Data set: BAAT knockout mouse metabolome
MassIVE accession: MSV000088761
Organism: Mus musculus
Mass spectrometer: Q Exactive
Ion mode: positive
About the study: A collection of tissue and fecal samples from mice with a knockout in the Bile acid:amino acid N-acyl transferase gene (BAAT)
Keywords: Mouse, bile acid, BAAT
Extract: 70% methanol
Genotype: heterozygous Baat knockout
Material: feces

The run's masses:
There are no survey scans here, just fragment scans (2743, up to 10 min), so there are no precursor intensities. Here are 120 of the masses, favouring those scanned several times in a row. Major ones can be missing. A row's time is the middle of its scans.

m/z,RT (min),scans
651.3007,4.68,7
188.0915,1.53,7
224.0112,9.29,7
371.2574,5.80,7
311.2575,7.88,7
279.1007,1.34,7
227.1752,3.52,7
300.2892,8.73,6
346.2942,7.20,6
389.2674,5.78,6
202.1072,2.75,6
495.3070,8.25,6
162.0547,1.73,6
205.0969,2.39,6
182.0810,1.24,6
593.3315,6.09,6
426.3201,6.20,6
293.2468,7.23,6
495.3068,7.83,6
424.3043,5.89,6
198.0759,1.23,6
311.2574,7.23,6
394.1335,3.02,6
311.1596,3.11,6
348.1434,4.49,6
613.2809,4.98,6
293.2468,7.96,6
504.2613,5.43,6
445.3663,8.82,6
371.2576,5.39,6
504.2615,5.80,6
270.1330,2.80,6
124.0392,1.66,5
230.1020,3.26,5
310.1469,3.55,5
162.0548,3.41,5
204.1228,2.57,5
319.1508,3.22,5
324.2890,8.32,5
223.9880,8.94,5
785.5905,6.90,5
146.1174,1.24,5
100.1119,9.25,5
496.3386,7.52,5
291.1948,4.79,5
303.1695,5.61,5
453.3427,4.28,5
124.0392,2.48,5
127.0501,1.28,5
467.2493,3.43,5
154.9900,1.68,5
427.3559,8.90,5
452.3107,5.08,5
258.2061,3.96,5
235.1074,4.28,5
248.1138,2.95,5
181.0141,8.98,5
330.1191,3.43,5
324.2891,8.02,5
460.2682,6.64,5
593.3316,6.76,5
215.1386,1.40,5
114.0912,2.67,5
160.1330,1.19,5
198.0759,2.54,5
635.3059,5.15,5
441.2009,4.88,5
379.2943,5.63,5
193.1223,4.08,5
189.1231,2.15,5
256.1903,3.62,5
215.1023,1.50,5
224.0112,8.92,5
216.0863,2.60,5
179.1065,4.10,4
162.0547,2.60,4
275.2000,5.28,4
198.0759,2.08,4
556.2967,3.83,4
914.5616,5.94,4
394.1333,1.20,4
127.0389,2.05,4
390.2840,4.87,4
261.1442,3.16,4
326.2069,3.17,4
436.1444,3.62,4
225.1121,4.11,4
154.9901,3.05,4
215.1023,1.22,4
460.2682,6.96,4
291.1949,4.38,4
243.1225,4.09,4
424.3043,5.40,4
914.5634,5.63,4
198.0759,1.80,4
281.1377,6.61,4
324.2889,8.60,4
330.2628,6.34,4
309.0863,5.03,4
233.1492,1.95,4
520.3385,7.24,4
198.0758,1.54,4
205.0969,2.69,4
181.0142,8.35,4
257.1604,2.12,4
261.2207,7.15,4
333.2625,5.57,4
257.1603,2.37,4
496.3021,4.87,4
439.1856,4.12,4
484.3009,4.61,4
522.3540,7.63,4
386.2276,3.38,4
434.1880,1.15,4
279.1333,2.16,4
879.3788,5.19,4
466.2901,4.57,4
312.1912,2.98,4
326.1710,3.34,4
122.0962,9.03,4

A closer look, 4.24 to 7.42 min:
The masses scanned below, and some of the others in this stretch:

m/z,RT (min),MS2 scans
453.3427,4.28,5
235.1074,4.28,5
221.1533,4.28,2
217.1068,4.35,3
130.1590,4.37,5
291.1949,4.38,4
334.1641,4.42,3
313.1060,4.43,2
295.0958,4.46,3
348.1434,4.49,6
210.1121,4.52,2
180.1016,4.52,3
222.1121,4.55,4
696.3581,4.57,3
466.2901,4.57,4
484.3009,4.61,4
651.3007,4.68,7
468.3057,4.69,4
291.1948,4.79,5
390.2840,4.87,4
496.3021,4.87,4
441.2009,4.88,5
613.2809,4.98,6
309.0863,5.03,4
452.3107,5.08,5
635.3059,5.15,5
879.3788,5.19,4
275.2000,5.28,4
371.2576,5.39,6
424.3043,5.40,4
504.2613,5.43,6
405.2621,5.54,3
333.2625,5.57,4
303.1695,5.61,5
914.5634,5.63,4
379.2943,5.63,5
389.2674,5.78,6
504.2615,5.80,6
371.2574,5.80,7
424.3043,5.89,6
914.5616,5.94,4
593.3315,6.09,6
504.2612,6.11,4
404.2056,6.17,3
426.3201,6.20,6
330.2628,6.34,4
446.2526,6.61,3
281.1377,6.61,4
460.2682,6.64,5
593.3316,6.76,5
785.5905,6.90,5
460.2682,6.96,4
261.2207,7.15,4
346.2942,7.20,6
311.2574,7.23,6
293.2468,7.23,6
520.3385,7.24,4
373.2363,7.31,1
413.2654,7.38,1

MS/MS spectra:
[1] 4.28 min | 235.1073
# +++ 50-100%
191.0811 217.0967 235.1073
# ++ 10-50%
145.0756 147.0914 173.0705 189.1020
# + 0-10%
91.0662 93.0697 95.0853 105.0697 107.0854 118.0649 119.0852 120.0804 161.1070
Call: Composition C12H15N2O3+; not identified further. (p = 1.00).
Fragment ions: m/z 93.0697 C7H9+ (C5H6N2O3 lost); m/z 95.0853 C7H11+ (C5H4N2O3 lost); m/z 105.0697 C8H9+ (C4H6N2O3 lost); m/z 107.0854 C8H11+ (C4H4N2O3 lost); m/z 118.0649 C8H8N+ (C4H7NO3 lost); m/z 119.0852 C9H11+ (C3H4N2O3 lost); m/z 120.0804 C8H10N+ (C4H5NO3 lost); m/z 145.0756 C9H9N2+ (C3H6O3 lost); m/z 147.0914 C9H11N2+ (C3H4O3 lost); m/z 161.1070 C10H13N2+ (C2H2O3 lost); m/z 173.0705 C10H9N2O+ (C2H6O2 lost); m/z 189.1020 C11H13N2O+ (CH2O2 lost); m/z 191.0811 C10H11N2O2+ (C2H4O lost); m/z 217.0967 C12H13N2O2+ (H2O lost); m/z 235.1073 C12H15N2O3+ (precursor)

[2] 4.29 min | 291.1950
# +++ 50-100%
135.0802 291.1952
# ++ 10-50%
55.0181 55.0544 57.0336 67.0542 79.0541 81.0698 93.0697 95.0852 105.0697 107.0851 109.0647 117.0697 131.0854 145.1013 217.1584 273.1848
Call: Composition C18H27O3+; not identified further. (p = 1.00).
Fragment ions: m/z 55.0181 C3H3O+; m/z 55.0544 C4H7+; m/z 57.0336 C3H5O+; m/z 67.0542 C5H7+; m/z 79.0541 C6H7+; m/z 81.0698 C6H9+; m/z 93.0697 C7H9+ (C11H18O3 lost); m/z 95.0852 C7H11+ (C11H16O3 lost); m/z 105.0697 C8H9+ (C10H18O3 lost); m/z 107.0851 C8H11+ (C10H16O3 lost); m/z 109.0647 C7H9O+ (C11H18O2 lost); m/z 117.0697 C9H9+ (C9H18O3 lost); m/z 131.0854 C10H11+ (C8H16O3 lost); m/z 135.0802 C9H11O+ (C9H16O2 lost); m/z 145.1013 C11H13+ (C7H14O3 lost); m/z 217.1584 C15H21O+ (C3H6O2 lost); m/z 273.1848 C18H25O2+ (H2O lost); m/z 291.1952 C18H27O3+ (precursor)

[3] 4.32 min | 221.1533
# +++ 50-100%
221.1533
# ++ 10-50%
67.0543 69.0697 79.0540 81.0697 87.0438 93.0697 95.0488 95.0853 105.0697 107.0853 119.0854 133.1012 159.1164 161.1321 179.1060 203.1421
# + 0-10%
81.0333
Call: Composition C14H21O2+; not identified further. (p = 1.00).
Fragment ions: m/z 67.0543 C5H7+ (C9H14O2 lost); m/z 69.0697 C5H9+ (C9H12O2 lost); m/z 79.0540 C6H7+ (C8H14O2 lost); m/z 81.0333 C5H5O+ (C9H16O lost); m/z 81.0697 C6H9+ (C8H12O2 lost); m/z 87.0438 C4H7O2+ (C10H14 lost); m/z 93.0697 C7H9+ (C7H12O2 lost); m/z 95.0488 C6H7O+ (C8H14O lost); m/z 95.0853 C7H11+ (C7H10O2 lost); m/z 105.0697 C8H9+ (C6H12O2 lost); m/z 107.0853 C8H11+ (C6H10O2 lost); m/z 119.0854 C9H11+ (C5H10O2 lost); m/z 133.1012 C10H13+ (C4H8O2 lost); m/z 159.1164 C12H15+ (C2H6O2 lost); m/z 161.1321 C12H17+ (C2H4O2 lost); m/z 179.1060 C11H15O2+ (C3H6 lost); m/z 203.1421 C14H19O+ (H2O lost); m/z 221.1533 C14H21O2+ (precursor)

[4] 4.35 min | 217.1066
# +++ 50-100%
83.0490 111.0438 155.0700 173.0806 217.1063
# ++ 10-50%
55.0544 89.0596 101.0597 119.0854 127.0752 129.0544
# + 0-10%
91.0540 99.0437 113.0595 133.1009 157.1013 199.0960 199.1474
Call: Composition C10H17O5+; not identified further. (p = 0.90).
Fragment ions: m/z 55.0544 C4H7+ (C6H10O5 lost); m/z 83.0490 C5H7O+ (C5H10O4 lost); m/z 89.0596 C4H9O2+ (C6H8O3 lost); m/z 91.0540 C7H7+; m/z 99.0437 C5H7O2+ (C5H10O3 lost); m/z 101.0597 C5H9O2+ (C5H8O3 lost); m/z 111.0438 C6H7O2+ (C4H10O3 lost); m/z 113.0595 C6H9O2+ (C4H8O3 lost); m/z 119.0854 C9H11+; m/z 127.0752 C7H11O2+ (C3H6O3 lost); m/z 129.0544 C6H9O3+ (C4H8O2 lost); m/z 155.0700 C8H11O3+ (C2H6O2 lost); m/z 173.0806 C8H13O4+ (C2H4O lost); m/z 199.0960 C10H15O4+ (H2O lost); m/z 217.1063 C10H17O5+ (precursor)

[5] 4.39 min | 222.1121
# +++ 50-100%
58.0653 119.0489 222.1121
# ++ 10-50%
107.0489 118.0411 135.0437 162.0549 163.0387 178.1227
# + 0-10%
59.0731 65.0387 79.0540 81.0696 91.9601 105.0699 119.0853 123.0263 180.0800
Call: Composition C12H16NO3+; not identified further. (p = 1.00).
Fragment ions: m/z 58.0653 C3H8N+ (C9H8O3 lost); m/z 65.0387 C5H5+ (C7H11NO3 lost); m/z 79.0540 C6H7+ (C6H9NO3 lost); m/z 81.0696 C6H9+ (C6H7NO3 lost); m/z 105.0699 C8H9+ (C4H7NO3 lost); m/z 107.0489 C7H7O+ (C5H9NO2 lost); m/z 118.0411 C8H6O+•; m/z 119.0489 C8H7O+ (C4H9NO2 lost); m/z 119.0853 C9H11+ (C3H5NO3 lost); m/z 135.0437 C8H7O2+ (C4H9NO lost); m/z 162.0549 C9H8NO2+ (C3H8O lost); m/z 163.0387 C9H7O3+ (C3H9N lost); m/z 178.1227 C11H16NO+ (CO2 lost); m/z 222.1121 C12H16NO3+ (precursor)

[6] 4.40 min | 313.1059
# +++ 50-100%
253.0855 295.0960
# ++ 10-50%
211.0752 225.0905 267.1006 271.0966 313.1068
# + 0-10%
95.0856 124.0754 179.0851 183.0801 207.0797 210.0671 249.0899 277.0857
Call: Composition C18H17O5+; not identified further. (p = 0.98).
Fragment ions: m/z 95.0856 C7H11+; m/z 179.0851 C14H11+ (C4H6O5 lost); m/z 183.0801 C13H11O+ (C5H6O4 lost); m/z 207.0797 C15H11O+ (C3H6O4 lost); m/z 211.0752 C14H11O2+ (C4H6O3 lost); m/z 225.0905 C15H13O2+ (C3H4O3 lost); m/z 249.0899 C17H13O2+ (CH2O2 + H2O lost); m/z 253.0855 C16H13O3+ (C2H4O2 lost); m/z 267.1006 C17H15O3+ (CH2O2 lost); m/z 271.0966 C16H15O4+ (C2H2O lost); m/z 277.0857 C18H13O3+ (2 H2O lost); m/z 295.0960 C18H15O4+ (H2O lost); m/z 313.1068 C18H17O5+ (precursor)

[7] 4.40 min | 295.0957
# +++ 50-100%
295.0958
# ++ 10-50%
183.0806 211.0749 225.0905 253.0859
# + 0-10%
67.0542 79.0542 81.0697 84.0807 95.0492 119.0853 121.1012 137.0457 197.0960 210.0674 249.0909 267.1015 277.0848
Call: Precursor ion composition C18H15O4+; no structure assigned.
Fragment ions: m/z 67.0542 C5H7+; m/z 79.0542 C6H7+; m/z 81.0697 C6H9+; m/z 95.0492 C6H7O+; m/z 183.0806 C13H11O+ (C5H4O3 lost); m/z 197.0960 C14H13O+ (C4H2O3 lost); m/z 210.0674 C14H10O2+•; m/z 211.0749 C14H11O2+ (C4H4O2 lost); m/z 225.0905 C15H13O2+ (C3H2O2 lost); m/z 249.0909 C17H13O2+ (CH2O2 lost); m/z 253.0859 C16H13O3+ (C2H2O lost); m/z 267.1015 C17H15O3+ (CO lost); m/z 277.0848 C18H13O3+ (H2O lost); m/z 295.0958 C18H15O4+ (precursor)

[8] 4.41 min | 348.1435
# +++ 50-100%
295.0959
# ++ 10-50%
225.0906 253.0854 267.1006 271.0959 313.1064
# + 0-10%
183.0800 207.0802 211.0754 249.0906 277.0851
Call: Composition C18H22NO6+; not identified further. (p = 0.99).
Fragment ions: m/z 183.0800 C13H11O+ (C5H11NO5 lost); m/z 207.0802 C15H11O+; m/z 211.0754 C14H11O2+ (C4H11NO4 lost); m/z 225.0906 C15H13O2+ (C3H9NO4 lost); m/z 249.0906 C17H13O2+; m/z 253.0854 C16H13O3+; m/z 267.1006 C17H15O3+; m/z 271.0959 C16H15O4+ (C2H7NO2 lost); m/z 277.0851 C18H13O3+; m/z 295.0959 C18H15O4+ (2 H2O + NH3 lost); m/z 313.1064 C18H17O5+ (H2O + NH3 lost)

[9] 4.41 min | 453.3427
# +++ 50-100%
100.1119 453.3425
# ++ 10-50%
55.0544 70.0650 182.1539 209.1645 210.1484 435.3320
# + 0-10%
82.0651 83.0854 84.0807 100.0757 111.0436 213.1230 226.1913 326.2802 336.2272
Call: Composition C24H45N4O4+; not identified further. (p = 0.99). Likely class: Lactams.
Fragment ions: m/z 55.0544 C4H7+; m/z 70.0650 C4H8N+; m/z 82.0651 C5H8N+; m/z 83.0854 C6H11+; m/z 84.0807 C5H10N+; m/z 100.0757 C5H10NO+; m/z 100.1119 C6H14N+; m/z 111.0436 C6H7O2+; m/z 182.1539 C11H20NO+; m/z 209.1645 C12H21N2O+; m/z 210.1484 C12H20NO2+; m/z 213.1230 C10H17N2O3+; m/z 226.1913 C12H24N3O+; m/z 326.2802 C18H36N3O2+ (C6H9NO2 lost); m/z 336.2272 C18H30N3O3+ (C6H15NO lost); m/z 435.3320 C24H43N4O3+ (H2O lost); m/z 453.3425 C24H45N4O4+ (precursor)

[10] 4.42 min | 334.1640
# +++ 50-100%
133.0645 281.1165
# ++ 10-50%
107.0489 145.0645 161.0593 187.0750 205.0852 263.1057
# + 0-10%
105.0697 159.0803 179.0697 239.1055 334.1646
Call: C18H24NO5+; most likely C18H20O5 as [M+NH4]+. No structure assigned. (p = 0.99).
Fragment ions: m/z 105.0697 C8H9+; m/z 107.0489 C7H7O+; m/z 133.0645 C9H9O+; m/z 145.0645 C10H9O+ (C8H15NO4 lost); m/z 159.0803 C11H11O+ (C7H13NO4 lost); m/z 161.0593 C10H9O2+ (C8H15NO3 lost); m/z 179.0697 C10H11O3+ (C8H13NO2 lost); m/z 187.0750 C12H11O2+ (C6H13NO3 lost); m/z 205.0852 C12H13O3+ (C6H11NO2 lost); m/z 239.1055 C16H15O2+; m/z 263.1057 C18H15O2+; m/z 281.1165 C18H17O3+ (2 H2O + NH3 lost); m/z 334.1646 C18H24NO5+ (precursor)

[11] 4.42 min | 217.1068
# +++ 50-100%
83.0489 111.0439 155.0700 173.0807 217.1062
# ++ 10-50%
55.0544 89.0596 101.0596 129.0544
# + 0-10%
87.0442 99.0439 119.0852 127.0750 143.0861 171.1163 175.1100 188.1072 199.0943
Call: Composition C10H17O5+; not identified further. (p = 0.90).
Fragment ions: m/z 55.0544 C4H7+ (C6H10O5 lost); m/z 83.0489 C5H7O+ (C5H10O4 lost); m/z 87.0442 C4H7O2+ (C6H10O3 lost); m/z 89.0596 C4H9O2+ (C6H8O3 lost); m/z 99.0439 C5H7O2+ (C5H10O3 lost); m/z 101.0596 C5H9O2+ (C5H8O3 lost); m/z 111.0439 C6H7O2+ (C4H10O3 lost); m/z 119.0852 C9H11+; m/z 127.0750 C7H11O2+ (C3H6O3 lost); m/z 129.0544 C6H9O3+ (C4H8O2 lost); m/z 155.0700 C8H11O3+ (C2H6O2 lost); m/z 173.0807 C8H13O4+ (C2H4O lost); m/z 217.1062 C10H17O5+ (precursor)

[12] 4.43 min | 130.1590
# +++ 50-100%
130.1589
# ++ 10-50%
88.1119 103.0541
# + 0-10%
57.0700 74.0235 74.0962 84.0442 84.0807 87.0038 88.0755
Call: Composition C8H20N+; not identified further. (p = 0.98).
Fragment ions: m/z 57.0700 C4H9+ (C4H11N lost); m/z 74.0962 C4H12N+ (C4H8 lost); m/z 88.1119 C5H14N+ (C3H6 lost); m/z 130.1589 C8H20N+ (precursor)

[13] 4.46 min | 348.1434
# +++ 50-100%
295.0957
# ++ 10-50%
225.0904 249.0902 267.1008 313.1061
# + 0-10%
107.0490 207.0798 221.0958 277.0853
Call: Composition C18H22NO6+; not identified further. (p = 0.99).
Fragment ions: m/z 107.0490 C7H7O+; m/z 207.0798 C15H11O+; m/z 221.0958 C16H13O+; m/z 225.0904 C15H13O2+ (C3H9NO4 lost); m/z 249.0902 C17H13O2+; m/z 267.1008 C17H15O3+; m/z 277.0853 C18H13O3+; m/z 295.0957 C18H15O4+ (2 H2O + NH3 lost); m/z 313.1061 C18H17O5+ (H2O + NH3 lost)

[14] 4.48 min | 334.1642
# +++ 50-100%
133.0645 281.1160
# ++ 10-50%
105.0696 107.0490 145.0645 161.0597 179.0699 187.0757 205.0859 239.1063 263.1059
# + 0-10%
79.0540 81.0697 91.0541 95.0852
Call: C18H24NO5+; most likely C18H20O5 as [M+NH4]+. No structure assigned. (p = 0.97).
Fragment ions: m/z 79.0540 C6H7+; m/z 81.0697 C6H9+; m/z 91.0541 C7H7+; m/z 95.0852 C7H11+; m/z 105.0696 C8H9+; m/z 107.0490 C7H7O+; m/z 133.0645 C9H9O+; m/z 145.0645 C10H9O+ (C8H15NO4 lost); m/z 161.0597 C10H9O2+ (C8H15NO3 lost); m/z 179.0699 C10H11O3+ (C8H13NO2 lost); m/z 187.0757 C12H11O2+ (C6H13NO3 lost); m/z 205.0859 C12H13O3+ (C6H11NO2 lost); m/z 239.1063 C16H15O2+; m/z 263.1059 C18H15O2+; m/z 281.1160 C18H17O3+ (2 H2O + NH3 lost)

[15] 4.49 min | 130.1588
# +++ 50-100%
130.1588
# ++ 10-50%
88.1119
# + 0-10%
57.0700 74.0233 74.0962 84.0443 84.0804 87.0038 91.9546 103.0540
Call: Composition C8H20N+; not identified further. (p = 1.00).
Fragment ions: m/z 57.0700 C4H9+ (C4H11N lost); m/z 74.0962 C4H12N+ (C4H8 lost); m/z 88.1119 C5H14N+ (C3H6 lost); m/z 130.1588 C8H20N+ (precursor)

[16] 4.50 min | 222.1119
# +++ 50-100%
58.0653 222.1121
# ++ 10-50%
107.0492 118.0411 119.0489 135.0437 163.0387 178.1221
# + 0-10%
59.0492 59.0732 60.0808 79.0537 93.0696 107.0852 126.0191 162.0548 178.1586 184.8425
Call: Composition C12H16NO3+; not identified further. (p = 1.00).
Fragment ions: m/z 58.0653 C3H8N+ (C9H8O3 lost); m/z 59.0492 C3H7O+ (C9H9NO2 lost); m/z 60.0808 C3H10N+ (C9H6O3 lost); m/z 79.0537 C6H7+ (C6H9NO3 lost); m/z 93.0696 C7H9+ (C5H7NO3 lost); m/z 107.0492 C7H7O+ (C5H9NO2 lost); m/z 107.0852 C8H11+ (C4H5NO3 lost); m/z 118.0411 C8H6O+•; m/z 119.0489 C8H7O+ (C4H9NO2 lost); m/z 126.0191 C5H4NO3+ (C7H12 lost); m/z 135.0437 C8H7O2+ (C4H9NO lost); m/z 162.0548 C9H8NO2+ (C3H8O lost); m/z 163.0387 C9H7O3+ (C3H9N lost); m/z 178.1221 C11H16NO+ (CO2 lost); m/z 222.1121 C12H16NO3+ (precursor)

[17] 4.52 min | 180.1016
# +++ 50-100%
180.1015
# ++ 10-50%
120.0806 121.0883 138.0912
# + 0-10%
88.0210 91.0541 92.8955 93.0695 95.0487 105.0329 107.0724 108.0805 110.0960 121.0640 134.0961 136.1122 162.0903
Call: Composition C10H14NO2+; not identified further. (p = 1.00).
Fragment ions: m/z 91.0541 C7H7+ (C3H7NO2 lost); m/z 93.0695 C7H9+ (C3H5NO2 lost); m/z 95.0487 C6H7O+ (C4H7NO lost); m/z 105.0329 C7H5O+ (C3H9NO lost); m/z 108.0805 C7H10N+ (C3H4O2 lost); m/z 110.0960 C7H12N+ (C3H2O2 lost); m/z 120.0806 C8H10N+ (C2H4O2 lost); m/z 121.0640 C8H9O+ (C2H5NO lost); m/z 121.0883 C8H11N+•; m/z 134.0961 C9H12N+ (CH2O2 lost); m/z 136.1122 C9H14N+ (CO2 lost); m/z 138.0912 C8H12NO+ (C2H2O lost); m/z 162.0903 C10H12NO+ (H2O lost); m/z 180.1015 C10H14NO2+ (precursor)

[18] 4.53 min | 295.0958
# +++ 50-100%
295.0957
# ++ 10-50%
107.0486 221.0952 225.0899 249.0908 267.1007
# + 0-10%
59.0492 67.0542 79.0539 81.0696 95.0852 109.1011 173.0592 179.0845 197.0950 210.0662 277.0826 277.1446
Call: Composition C18H15O4+; not identified further. (p = 1.00).
Fragment ions: m/z 59.0492 C3H7O+; m/z 67.0542 C5H7+; m/z 79.0539 C6H7+; m/z 81.0696 C6H9+; m/z 107.0486 C7H7O+ (C11H8O3 lost); m/z 173.0592 C11H9O2+ (C7H6O2 lost); m/z 179.0845 C14H11+ (C4H4O4 lost); m/z 197.0950 C14H13O+ (C4H2O3 lost); m/z 210.0662 C14H10O2+•; m/z 221.0952 C16H13O+ (C2H2O3 lost); m/z 225.0899 C15H13O2+ (C3H2O2 lost); m/z 249.0908 C17H13O2+ (CH2O2 lost); m/z 267.1007 C17H15O3+ (CO lost); m/z 295.0957 C18H15O4+ (precursor)

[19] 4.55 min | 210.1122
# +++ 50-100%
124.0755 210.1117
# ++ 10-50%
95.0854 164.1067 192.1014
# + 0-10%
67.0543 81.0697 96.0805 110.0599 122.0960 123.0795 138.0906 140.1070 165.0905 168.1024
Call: Level 3: related to the [M+H-2H2O]+ ion of pantothenic acid, CC(C)(CO)C(O)C(=O)NCCC(=O)O, with +C2H2 (+26.0157 Da). Ion formula C11H16NO3+. The formula is firmer than the structure.
Fragment ions: m/z 67.0543 C5H7+ (C6H9NO3 lost); m/z 81.0697 C6H9+ (C5H7NO3 lost); m/z 95.0854 C7H11+ (C4H5NO3 lost); m/z 96.0805 C6H10N+ (C5H6O3 lost); m/z 122.0960 C8H12N+ (C3H4O3 lost); m/z 124.0755 C7H10NO+ (C4H6O2 lost); m/z 138.0906 C8H12NO+ (C3H4O2 lost); m/z 140.1070 C8H14NO+ (C3H2O2 lost); m/z 168.1024 C9H14NO2+ (C2H2O lost); m/z 192.1014 C11H14NO2+ (H2O lost); m/z 210.1117 C11H16NO3+ (precursor)

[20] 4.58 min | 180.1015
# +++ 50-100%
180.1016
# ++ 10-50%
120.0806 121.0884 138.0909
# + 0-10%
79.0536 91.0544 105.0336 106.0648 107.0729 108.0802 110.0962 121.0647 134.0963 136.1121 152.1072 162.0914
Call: Composition C10H14NO2+; not identified further. (p = 1.00).
Fragment ions: m/z 79.0536 C6H7+ (C4H7NO2 lost); m/z 91.0544 C7H7+ (C3H7NO2 lost); m/z 105.0336 C7H5O+ (C3H9NO lost); m/z 106.0648 C7H8N+ (C3H6O2 lost); m/z 107.0729 C7H9N+•; m/z 108.0802 C7H10N+ (C3H4O2 lost); m/z 110.0962 C7H12N+ (C3H2O2 lost); m/z 120.0806 C8H10N+ (C2H4O2 lost); m/z 121.0647 C8H9O+ (C2H5NO lost); m/z 121.0884 C8H11N+•; m/z 134.0963 C9H12N+ (CH2O2 lost); m/z 136.1121 C9H14N+ (CO2 lost); m/z 138.0909 C8H12NO+ (C2H2O lost); m/z 152.1072 C9H14NO+ (CO lost); m/z 162.0914 C10H12NO+ (H2O lost); m/z 180.1016 C10H14NO2+ (precursor)

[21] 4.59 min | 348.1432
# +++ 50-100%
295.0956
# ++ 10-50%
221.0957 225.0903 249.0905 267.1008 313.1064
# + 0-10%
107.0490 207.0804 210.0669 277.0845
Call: C18H22NO6+; most likely C18H18O6 as [M+NH4]+. No structure assigned. (p = 0.99).
Structure candidates for C18H18O6 [M+NH4]+, most likely first: O=C(O)CCc1ccc(O)c(-c2cc(CCC(=O)O)ccc2O)c1, p=0.09; 2,2-bis(3-hydroxyphenyl)hexanedioic acid, O=C(O)CCCC(C(=O)O)(c1cccc(O)c1)c1cccc(O)c1, p=0.04; O=C(O)CCc1cccc(O)c1-c1c(O)cccc1CCC(=O)O (in silico), p=0.03; something else, p=0.84
Fragment ions: m/z 107.0490 C7H7O+; m/z 207.0804 C15H11O+; m/z 221.0957 C16H13O+; m/z 225.0903 C15H13O2+ (C3H9NO4 lost); m/z 249.0905 C17H13O2+; m/z 267.1008 C17H15O3+; m/z 277.0845 C18H13O3+; m/z 295.0956 C18H15O4+ (2 H2O + NH3 lost); m/z 313.1064 C18H17O5+ (H2O + NH3 lost)

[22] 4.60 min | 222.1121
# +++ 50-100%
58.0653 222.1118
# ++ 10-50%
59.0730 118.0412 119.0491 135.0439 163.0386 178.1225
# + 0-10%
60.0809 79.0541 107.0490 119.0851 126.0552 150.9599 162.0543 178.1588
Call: Composition C12H16NO3+; not identified further. (p = 1.00).
Fragment ions: m/z 58.0653 C3H8N+ (C9H8O3 lost); m/z 60.0809 C3H10N+ (C9H6O3 lost); m/z 79.0541 C6H7+ (C6H9NO3 lost); m/z 107.0490 C7H7O+ (C5H9NO2 lost); m/z 118.0412 C8H6O+•; m/z 119.0491 C8H7O+ (C4H9NO2 lost); m/z 119.0851 C9H11+ (C3H5NO3 lost); m/z 126.0552 C6H8NO2+ (C6H8O lost); m/z 135.0439 C8H7O2+ (C4H9NO lost); m/z 162.0543 C9H8NO2+ (C3H8O lost); m/z 163.0386 C9H7O3+ (C3H9N lost); m/z 178.1225 C11H16NO+ (CO2 lost); m/z 222.1118 C12H16NO3+ (precursor)

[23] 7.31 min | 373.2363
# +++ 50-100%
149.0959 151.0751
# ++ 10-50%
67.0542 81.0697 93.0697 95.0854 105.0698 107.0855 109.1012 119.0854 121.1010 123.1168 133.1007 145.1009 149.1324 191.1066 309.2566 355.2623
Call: C23H33O4+; most likely C23H32O4 as [M+H]+. No structure assigned. (p = 0.81).
Structure candidates for C23H32O4 [M+H]+, most likely first: 9'-carboxy-gamma-tocotrienol, CC(=CCCC1(C)CCc2cc(O)c(C)c(C)c2O1)CCC=C(C)C(=O)O, p=0.43; COc1cc(C)c2c(c1)CCC(C)(CCC=C(C)CC=CC(C)C(=O)O)O2, p=0.12; COc1cc(C)c2c(c1)CCC(C)(CC(=O)C=C(C)CCC=C(C)CO)O2, p=0.05; something else, p=0.40
Fragment ions: m/z 67.0542 C5H7+; m/z 81.0697 C6H9+; m/z 93.0697 C7H9+; m/z 95.0854 C7H11+; m/z 105.0698 C8H9+; m/z 107.0855 C8H11+; m/z 109.1012 C8H13+; m/z 119.0854 C9H11+; m/z 121.1010 C9H13+; m/z 123.1168 C9H15+; m/z 133.1007 C10H13+; m/z 145.1009 C11H13+; m/z 149.0959 C10H13O+; m/z 149.1324 C11H17+; m/z 151.0751 C9H11O2+; m/z 191.1066 C12H15O2+ (C11H18O2 lost)

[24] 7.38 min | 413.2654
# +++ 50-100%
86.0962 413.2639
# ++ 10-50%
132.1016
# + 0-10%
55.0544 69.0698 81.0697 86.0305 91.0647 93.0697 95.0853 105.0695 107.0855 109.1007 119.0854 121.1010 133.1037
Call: Low-mass fragments fit 132.1016 C6H14NO2+, 121.1010 C9H13+, 119.0854 C9H11+, 109.1007 C8H13+, 107.0855 C8H11+, 105.0695 C8H9+, 95.0853 C7H11+, 93.0697 C7H9+, 86.0962 C5H12N+, 81.0697 C6H9+, 69.0698 C5H9+, 55.0544 C4H7+. Formula candidates: C18H41N2O6S+, score 0.11.

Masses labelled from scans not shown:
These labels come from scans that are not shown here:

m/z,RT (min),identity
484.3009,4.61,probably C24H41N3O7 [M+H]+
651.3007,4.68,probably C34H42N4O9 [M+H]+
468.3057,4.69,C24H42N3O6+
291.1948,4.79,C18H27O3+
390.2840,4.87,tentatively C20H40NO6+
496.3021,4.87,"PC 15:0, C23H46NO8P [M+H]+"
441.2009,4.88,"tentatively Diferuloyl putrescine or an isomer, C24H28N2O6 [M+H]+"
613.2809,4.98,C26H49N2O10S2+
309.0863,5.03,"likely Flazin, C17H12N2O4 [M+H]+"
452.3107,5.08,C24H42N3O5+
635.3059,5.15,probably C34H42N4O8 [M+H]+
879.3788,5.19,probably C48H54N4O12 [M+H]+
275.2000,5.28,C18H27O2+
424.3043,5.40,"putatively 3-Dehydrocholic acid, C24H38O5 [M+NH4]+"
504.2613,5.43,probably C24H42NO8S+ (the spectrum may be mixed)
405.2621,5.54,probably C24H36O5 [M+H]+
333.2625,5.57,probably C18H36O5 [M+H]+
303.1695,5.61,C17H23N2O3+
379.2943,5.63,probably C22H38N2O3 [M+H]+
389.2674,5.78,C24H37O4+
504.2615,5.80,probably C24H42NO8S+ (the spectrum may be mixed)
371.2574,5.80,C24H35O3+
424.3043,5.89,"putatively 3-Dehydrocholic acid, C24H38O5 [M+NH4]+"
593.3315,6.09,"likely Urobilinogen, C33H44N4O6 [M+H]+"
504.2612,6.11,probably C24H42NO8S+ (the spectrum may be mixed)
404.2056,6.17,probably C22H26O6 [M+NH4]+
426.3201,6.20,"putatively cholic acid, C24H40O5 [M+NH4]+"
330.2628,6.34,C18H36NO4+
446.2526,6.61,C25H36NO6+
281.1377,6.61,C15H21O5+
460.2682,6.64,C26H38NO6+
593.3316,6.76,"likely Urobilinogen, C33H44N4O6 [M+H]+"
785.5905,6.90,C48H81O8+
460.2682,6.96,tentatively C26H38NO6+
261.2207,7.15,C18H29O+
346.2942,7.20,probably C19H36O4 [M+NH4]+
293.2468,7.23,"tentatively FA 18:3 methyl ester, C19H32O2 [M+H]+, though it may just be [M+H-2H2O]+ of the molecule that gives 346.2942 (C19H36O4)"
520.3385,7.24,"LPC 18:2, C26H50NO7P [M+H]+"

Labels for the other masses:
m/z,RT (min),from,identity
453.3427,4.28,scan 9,C24H45N4O4+
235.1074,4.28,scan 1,C12H15N2O3+
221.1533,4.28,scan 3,C14H21O2+
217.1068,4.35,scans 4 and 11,C10H17O5+
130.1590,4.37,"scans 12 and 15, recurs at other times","C8H20N+ (perhaps background, or a peak's tail)"
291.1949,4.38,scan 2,C18H27O3+
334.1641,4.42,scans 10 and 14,probably C18H20O5 [M+NH4]+
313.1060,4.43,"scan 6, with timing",probably [M+H-H2O]+ of the molecule that gives 348.1434 (C18H18O6)
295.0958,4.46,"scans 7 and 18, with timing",probably [M+H-2H2O]+ of the molecule that gives 348.1434 (C18H18O6)
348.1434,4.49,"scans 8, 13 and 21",probably C18H18O6 [M+NH4]+
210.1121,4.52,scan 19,C11H16NO3+
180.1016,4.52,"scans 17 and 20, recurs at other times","C10H14NO2+ (perhaps background, or a peak's tail)"
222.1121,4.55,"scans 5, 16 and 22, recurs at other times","C12H16NO3+ (perhaps background, or a peak's tail)"
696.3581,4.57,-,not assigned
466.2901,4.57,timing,probably [M+H-H2O]+ of the molecule that gives 484.3009 (C24H41N3O7)
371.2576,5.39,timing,probably [M+H-2H2O]+ of the molecule that gives 424.3043 (putatively 3-Dehydrocholic acid)
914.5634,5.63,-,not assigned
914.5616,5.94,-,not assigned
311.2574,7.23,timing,probably [M+H-H2O]+ of the molecule that gives 346.2942 (C19H36O4)
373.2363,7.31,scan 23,probably C23H32O4 [M+H]+
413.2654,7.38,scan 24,not assigned

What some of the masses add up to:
- At 4.49 min, 3 masses probably come from one molecule, C18H18O6: 348.1434 [M+NH4]+, 313.1060 [M+H-H2O]+ and 295.0958 [M+H-2H2O]+.
- At 4.61 min, 2 masses probably come from one molecule, C24H41N3O7: 484.3009 [M+H]+ and 466.2901 [M+H-H2O]+.
- At 5.40 min, 2 masses probably come from one molecule, putatively 3-Dehydrocholic acid (C24H38O5): 424.3043 [M+NH4]+ and 371.2576 [M+H-2H2O]+.
- At 7.20 min, 2 masses probably come from one molecule, C19H36O4: 346.2942 [M+NH4]+ and 311.2574 [M+H-H2O]+.